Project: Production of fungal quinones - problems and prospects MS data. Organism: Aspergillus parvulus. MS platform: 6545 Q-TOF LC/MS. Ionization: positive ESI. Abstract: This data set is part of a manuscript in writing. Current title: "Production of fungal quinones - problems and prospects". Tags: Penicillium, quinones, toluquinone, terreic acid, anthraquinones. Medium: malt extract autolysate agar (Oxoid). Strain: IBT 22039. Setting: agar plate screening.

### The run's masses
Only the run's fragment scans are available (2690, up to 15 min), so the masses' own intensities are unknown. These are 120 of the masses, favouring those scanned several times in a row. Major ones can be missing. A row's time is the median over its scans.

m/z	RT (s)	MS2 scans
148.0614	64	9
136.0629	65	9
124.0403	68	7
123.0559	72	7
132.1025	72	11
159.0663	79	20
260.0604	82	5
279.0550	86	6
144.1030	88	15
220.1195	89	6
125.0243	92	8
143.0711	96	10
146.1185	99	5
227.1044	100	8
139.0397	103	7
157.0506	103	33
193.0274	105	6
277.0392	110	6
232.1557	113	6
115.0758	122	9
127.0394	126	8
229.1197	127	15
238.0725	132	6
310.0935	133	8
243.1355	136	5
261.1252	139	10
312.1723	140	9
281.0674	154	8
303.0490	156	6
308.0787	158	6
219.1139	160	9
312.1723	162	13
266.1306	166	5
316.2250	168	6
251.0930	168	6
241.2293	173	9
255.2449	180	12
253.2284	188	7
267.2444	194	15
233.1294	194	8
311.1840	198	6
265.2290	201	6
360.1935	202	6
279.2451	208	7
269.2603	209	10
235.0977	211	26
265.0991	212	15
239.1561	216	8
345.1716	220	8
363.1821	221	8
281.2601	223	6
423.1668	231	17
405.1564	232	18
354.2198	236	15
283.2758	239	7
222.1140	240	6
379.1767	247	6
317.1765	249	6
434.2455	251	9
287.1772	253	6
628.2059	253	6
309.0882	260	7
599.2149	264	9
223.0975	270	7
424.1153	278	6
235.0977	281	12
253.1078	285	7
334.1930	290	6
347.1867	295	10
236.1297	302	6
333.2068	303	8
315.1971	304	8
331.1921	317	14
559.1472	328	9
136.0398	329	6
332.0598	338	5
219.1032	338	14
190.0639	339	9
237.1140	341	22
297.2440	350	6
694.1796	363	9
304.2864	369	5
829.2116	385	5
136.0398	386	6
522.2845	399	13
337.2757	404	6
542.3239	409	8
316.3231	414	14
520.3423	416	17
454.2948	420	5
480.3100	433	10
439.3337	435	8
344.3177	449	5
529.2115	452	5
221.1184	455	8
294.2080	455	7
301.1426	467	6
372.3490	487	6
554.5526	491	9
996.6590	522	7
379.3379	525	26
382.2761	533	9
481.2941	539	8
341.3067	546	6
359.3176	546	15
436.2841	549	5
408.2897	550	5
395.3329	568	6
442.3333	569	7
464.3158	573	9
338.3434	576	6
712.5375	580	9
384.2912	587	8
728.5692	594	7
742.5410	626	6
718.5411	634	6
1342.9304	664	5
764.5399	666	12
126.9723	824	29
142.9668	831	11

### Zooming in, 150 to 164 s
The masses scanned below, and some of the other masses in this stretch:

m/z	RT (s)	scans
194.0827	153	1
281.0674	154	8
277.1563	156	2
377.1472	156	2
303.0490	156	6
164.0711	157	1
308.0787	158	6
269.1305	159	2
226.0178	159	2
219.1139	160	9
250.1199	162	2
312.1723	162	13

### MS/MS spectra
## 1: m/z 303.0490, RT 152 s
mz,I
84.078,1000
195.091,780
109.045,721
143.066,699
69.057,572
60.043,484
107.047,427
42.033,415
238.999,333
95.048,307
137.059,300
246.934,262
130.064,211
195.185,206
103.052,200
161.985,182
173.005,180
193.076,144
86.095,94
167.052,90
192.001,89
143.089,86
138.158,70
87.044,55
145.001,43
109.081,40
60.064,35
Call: Ion formula probably C13H12NaO7+. This ion alone may not settle the call. Some main peaks are unassigned, so the spectrum may be mixed.

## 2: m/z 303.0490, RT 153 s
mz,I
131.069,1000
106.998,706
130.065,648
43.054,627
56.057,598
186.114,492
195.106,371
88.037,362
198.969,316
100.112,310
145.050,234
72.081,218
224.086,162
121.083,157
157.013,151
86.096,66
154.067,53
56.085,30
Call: Ion formula probably C13H12NaO7+. This ion alone may not settle the call. Some main peaks are unassigned, so the spectrum may be mixed.

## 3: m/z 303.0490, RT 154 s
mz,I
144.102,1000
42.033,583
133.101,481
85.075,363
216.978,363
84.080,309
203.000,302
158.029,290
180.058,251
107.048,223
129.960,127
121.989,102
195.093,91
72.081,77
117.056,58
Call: Formula candidates: C11H15N2O4S2+, score 0.31. Fragments with one fitting formula: 85.075 C4H9N2+, 84.080 C5H10N+, 72.081 C4H10N+, 42.033 C2H4N+. Commonly read as 84.080 (lysine or pipecolate immonium), though other structures fit.

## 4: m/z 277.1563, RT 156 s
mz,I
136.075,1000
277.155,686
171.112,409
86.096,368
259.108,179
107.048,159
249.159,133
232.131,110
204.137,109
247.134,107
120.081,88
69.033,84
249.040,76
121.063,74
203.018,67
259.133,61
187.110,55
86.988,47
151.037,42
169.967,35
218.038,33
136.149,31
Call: Peaks explained: 171.112 C8H15N2O2+, 136.075 C8H10NO+. Tentative: Cyclo(Tyr-Leu) (C15H20N2O3, [M+H]+), CC(C)CC1NC(=O)C(Cc2ccc(O)cc2)NC1=O, or a close isomer.

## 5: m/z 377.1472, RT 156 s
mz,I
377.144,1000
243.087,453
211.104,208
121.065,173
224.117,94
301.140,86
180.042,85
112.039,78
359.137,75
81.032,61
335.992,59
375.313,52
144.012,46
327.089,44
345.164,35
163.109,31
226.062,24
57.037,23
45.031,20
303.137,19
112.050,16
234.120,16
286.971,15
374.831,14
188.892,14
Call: Assigned ions: 243.087 C12H11N4O2+, 224.117 C14H14N3+, 121.065 C8H9O+, 112.039 C5H6NO2+. [M+H]+ of C17H20N4O6; best candidate, uncertain: Riboflavin, Cc1cc2nc3c(=O)[nH]c(=O)nc-3n(CC(O)C(O)C(O)CO)c2cc1C. (p = 0.58). Class: Pteridines and derivatives.
Ranked candidates for C17H20N4O6 [M+H]+: Riboflavin, Cc1cc2nc3c(=O)[nH]c(=O)nc-3n(CC(O)C(O)C(O)CO)c2cc1C: 0.58 | Cc1ccc2c(nc3c(=O)[nH]c(=O)nc-3n2CC(O)C(O)C(O)CO)c1C: 0.09 | C=c1nc2c(c(=O)[nH]1)=Nc1cc(C)c(O)cc1N2CC(O)C(O)C(O)CO: 0.03 | not listed: 0.30

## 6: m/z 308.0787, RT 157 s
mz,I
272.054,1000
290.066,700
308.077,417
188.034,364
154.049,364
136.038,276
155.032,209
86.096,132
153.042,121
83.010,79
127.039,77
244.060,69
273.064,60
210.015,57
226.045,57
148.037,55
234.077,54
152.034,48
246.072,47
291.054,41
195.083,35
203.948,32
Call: Peaks explained: 290.066 C14H12NO6+, 272.054 C14H10NO5+, 188.034 C10H6NO3+. Ion C14H14NO7+, likely [M+H]+ of C14H13NO7; structure open. (p = 0.74)

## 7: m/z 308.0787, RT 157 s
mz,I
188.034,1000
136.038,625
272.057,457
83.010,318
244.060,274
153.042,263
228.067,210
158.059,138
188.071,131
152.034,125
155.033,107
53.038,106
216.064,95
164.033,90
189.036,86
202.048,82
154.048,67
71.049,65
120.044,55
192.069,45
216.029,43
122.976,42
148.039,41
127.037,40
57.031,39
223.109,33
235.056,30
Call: Fragments: 188.034 C10H6NO3+, 136.038 C7H6NO2+. Ion C14H14NO7+, likely [M+H]+ of C14H13NO7; structure open. (p = 0.78).
Ranked candidates for C14H13NO7 [M+H]+: Narciclasine, O=C1NC2C(=CC(O)C(O)C2O)c2cc3c(c(O)c21)OCO3: 0.10 | CC1(C)OC(=O)C(=CNc2ccc(C(=O)O)c(O)c2)C(=O)O1: 0.06 | not listed: 0.84

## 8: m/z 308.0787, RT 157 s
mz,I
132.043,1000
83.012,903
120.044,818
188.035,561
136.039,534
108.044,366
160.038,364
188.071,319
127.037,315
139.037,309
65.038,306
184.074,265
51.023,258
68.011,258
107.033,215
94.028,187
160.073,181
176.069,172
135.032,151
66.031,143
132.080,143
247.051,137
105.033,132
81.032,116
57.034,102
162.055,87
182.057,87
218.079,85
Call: Assigned ions: 132.043 C8H6NO+, 120.044 C7H6NO+, 83.012 C4H3O2+. Ion formula probably C14H14NO7+. (p = 0.74).
Ranked candidates for C14H13NO7 [M+H]+: CC1(C)OC(=O)C(=CNc2cccc(O)c2C(=O)O)C(=O)O1: 0.05 | CC1(C)OC(=O)C(=CNc2ccc(C(=O)O)c(O)c2)C(=O)O1: 0.04 | CC1(C)OC(=O)C(=CNc2ccc(O)cc2C(=O)O)C(=O)O1: 0.03 | not listed: 0.88

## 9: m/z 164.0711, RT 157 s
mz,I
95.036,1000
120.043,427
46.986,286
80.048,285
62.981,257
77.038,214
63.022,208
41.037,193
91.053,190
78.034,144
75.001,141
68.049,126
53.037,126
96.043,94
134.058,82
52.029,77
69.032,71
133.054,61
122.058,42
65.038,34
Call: Ion formula probably C9H10NO2+. (p = 0.81)

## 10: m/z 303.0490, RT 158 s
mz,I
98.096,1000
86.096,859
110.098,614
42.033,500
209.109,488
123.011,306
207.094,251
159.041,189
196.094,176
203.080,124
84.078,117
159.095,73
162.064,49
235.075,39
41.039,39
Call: Fragments with one fitting formula: 98.096 C6H12N+, 86.096 C5H12N+, 42.033 C2H4N+. Commonly read as 86.096 (leucine or isoleucine immonium), though other structures fit.

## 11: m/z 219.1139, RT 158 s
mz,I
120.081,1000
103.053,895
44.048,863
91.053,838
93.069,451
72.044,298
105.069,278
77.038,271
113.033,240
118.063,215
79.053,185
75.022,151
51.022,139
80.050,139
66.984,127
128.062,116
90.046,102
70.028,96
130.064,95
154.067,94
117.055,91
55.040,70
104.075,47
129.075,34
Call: Peaks explained: 120.081 C8H10N+, 103.053 C8H7+, 91.053 C7H7+, 44.048 C2H6N+. Ion C12H15N2O2+, likely [M+H]+ of C12H14N2O2; structure open. (p = 0.97). Class: Carboxylic acids and derivatives.
Ranked candidates for C12H14N2O2 [M+H]+: 3-benzyl-1-methylpiperazine-2,5-dione, CN1CC(=O)NC(Cc2ccccc2)C1=O: 0.49 | Cyclo(L-Phe-Ala), CC1NC(=O)C(Cc2ccccc2)NC1=O: 0.17 | not listed: 0.34

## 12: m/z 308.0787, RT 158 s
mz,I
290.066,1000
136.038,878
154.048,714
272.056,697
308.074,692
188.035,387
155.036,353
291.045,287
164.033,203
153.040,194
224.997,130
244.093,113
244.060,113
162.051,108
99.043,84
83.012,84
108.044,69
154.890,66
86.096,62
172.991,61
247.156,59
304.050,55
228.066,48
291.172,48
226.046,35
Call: Fragments: 244.060 C13H10NO4+, 164.033 C8H6NO3+, 154.048 C7H8NO3+, 136.038 C7H6NO2+. Ion C14H14NO7+, likely [M+H]+ of C14H13NO7; structure open.

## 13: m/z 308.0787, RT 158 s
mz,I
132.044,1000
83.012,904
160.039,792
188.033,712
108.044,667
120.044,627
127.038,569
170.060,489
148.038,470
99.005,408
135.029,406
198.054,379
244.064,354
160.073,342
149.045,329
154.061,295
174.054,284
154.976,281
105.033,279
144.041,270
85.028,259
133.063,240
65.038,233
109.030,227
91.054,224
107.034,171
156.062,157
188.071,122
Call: Assigned product ions: 188.033 C10H6NO3+, 132.044 C8H6NO+, 83.012 C4H3O2+. Ion formula probably C14H14NO7+. (p = 0.83)

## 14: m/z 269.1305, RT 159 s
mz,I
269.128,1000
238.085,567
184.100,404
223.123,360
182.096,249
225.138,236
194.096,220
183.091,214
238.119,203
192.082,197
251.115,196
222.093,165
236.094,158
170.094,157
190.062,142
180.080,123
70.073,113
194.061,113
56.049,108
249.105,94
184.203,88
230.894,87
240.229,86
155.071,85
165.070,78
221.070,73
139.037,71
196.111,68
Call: Assigned ions: 238.085 C15H12NO2+, 182.096 C13H12N+. Ion C16H17N2O2+, likely [M+H]+ of C16H16N2O2; structure open. (p = 0.92)

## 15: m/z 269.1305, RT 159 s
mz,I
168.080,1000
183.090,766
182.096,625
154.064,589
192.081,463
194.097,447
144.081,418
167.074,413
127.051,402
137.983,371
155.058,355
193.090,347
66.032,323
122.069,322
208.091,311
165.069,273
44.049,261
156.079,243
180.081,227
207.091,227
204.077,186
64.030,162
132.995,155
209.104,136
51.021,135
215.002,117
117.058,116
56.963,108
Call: The ion is C16H17N2O2+. A better scan would help confirm this.

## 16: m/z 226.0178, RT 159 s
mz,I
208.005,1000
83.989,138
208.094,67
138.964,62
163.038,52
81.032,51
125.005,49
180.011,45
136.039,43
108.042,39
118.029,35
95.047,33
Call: Fragment formulas: 208.005 C9H6NO3S+, 180.011 C8H6NO2S+, 163.038 C9H7O3+, 136.039 C7H6NO2+, 125.005 C6H5OS+, 83.989 C3H2NS+. Ion C9H8NO4S+, likely [M+H]+ of C9H7NO4S; structure open. (p = 0.91).
Ranked candidates for C9H7NO4S [M+H]+: 8-hydroxyquinoline-5-sulfonic acid, O=S(=O)(O)c1ccc(O)c2ncccc12: 0.13 | not listed: 0.87

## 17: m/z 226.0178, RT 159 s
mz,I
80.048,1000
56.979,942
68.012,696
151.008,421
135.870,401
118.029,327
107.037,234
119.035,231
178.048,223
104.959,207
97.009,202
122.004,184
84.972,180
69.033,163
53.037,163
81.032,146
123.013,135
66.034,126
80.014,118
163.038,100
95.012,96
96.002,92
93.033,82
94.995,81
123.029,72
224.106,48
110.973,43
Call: Ion C9H8NO4S+, likely [M+H]+ of C9H7NO4S; structure open. A better scan would help confirm this. (p = 0.85).
Ranked candidates for C9H7NO4S [M+H]+: 8-hydroxyquinoline-5-sulfonic acid, O=S(=O)(O)c1ccc(O)c2ncccc12: 0.11 | not listed: 0.89

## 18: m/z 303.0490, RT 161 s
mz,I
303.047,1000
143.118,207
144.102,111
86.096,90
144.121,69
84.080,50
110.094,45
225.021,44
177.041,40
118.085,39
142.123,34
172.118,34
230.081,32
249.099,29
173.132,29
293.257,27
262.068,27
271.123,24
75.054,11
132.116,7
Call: Formula candidates: C11H15N2O4S2+, score 0.14. Fragments with one fitting formula: 118.085 C5H12NO2+, 86.096 C5H12N+, 84.080 C5H10N+, 75.054 C2H7N2O+. Commonly read as 86.096 (leucine or isoleucine immonium), 84.080 (lysine or pipecolate immonium), though other structures fit.

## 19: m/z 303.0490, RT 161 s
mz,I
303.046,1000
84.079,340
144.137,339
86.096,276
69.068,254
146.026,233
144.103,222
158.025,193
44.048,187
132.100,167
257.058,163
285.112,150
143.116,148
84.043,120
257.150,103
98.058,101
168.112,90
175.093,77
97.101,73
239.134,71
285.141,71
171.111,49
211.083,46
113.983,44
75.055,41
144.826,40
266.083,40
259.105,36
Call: Fragments with one fitting formula: 97.101 C7H13+, 86.096 C5H12N+, 84.079 C5H10N+, 69.068 C5H9+, 44.048 C2H6N+. Commonly read as 86.096 (leucine or isoleucine immonium), 84.079 (lysine or pipecolate immonium), though other structures fit.

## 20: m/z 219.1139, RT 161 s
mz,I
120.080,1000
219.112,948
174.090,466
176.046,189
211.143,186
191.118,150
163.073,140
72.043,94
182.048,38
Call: The ion is C12H15N2O2+. (p = 0.98). Class: Carboxylic acids and derivatives. A better scan would help confirm this.
Ranked candidates for C12H14N2O2 [M+H]+: Cyclo(L-Phe-Ala), CC1NC(=O)C(Cc2ccccc2)NC1=O: 0.41 | not listed: 0.59

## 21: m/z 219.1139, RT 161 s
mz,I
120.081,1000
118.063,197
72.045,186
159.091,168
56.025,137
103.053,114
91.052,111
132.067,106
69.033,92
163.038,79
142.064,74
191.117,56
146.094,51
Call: Fragment formulas: 159.091 C10H11N2+, 120.081 C8H10N+, 118.063 C8H8N+, 72.045 C3H6NO+. Ion C12H15N2O2+, likely [M+H]+ of C12H14N2O2; structure open. (p = 0.79)

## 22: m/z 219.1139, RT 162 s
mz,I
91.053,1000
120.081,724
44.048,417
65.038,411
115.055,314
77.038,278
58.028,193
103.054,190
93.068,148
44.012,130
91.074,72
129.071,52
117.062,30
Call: Peaks explained: 91.053 C7H7+, 77.038 C6H5+, 65.038 C5H5+, 44.048 C2H6N+. Ion C12H15N2O2+, likely [M+H]+ of C12H14N2O2; structure open. (p = 0.94).
Ranked candidates for C12H14N2O2 [M+H]+: 3-benzyl-1-methylpiperazine-2,5-dione, CN1CC(=O)NC(Cc2ccccc2)C1=O: 0.49 | Cyclo(L-Phe-Ala), CC1NC(=O)C(Cc2ccccc2)NC1=O: 0.17 | not listed: 0.34

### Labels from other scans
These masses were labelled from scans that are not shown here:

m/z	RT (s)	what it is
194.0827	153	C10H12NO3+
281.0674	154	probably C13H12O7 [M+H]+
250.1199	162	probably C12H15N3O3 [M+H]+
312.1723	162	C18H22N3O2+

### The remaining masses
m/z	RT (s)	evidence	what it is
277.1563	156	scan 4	tentatively Cyclo(Tyr-Leu) or an isomer, C15H20N2O3 [M+H]+
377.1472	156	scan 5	tentatively Riboflavin, C17H20N4O6 [M+H]+
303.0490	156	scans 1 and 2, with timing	probably [M+Na]+ of the molecule that gives 281.0674 (C13H12O7)
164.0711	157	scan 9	tentatively C9H10NO2+
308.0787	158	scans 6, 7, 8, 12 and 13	probably C14H13NO7 [M+H]+
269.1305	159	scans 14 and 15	probably C16H16N2O2 [M+H]+
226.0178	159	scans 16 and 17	probably C9H7NO4S [M+H]+
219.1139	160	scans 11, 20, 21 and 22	probably C12H14N2O2 [M+H]+

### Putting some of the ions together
- At 154 s, 2 masses probably come from one molecule, C13H12O7: 281.0674 [M+H]+ and 303.0490 [M+Na]+.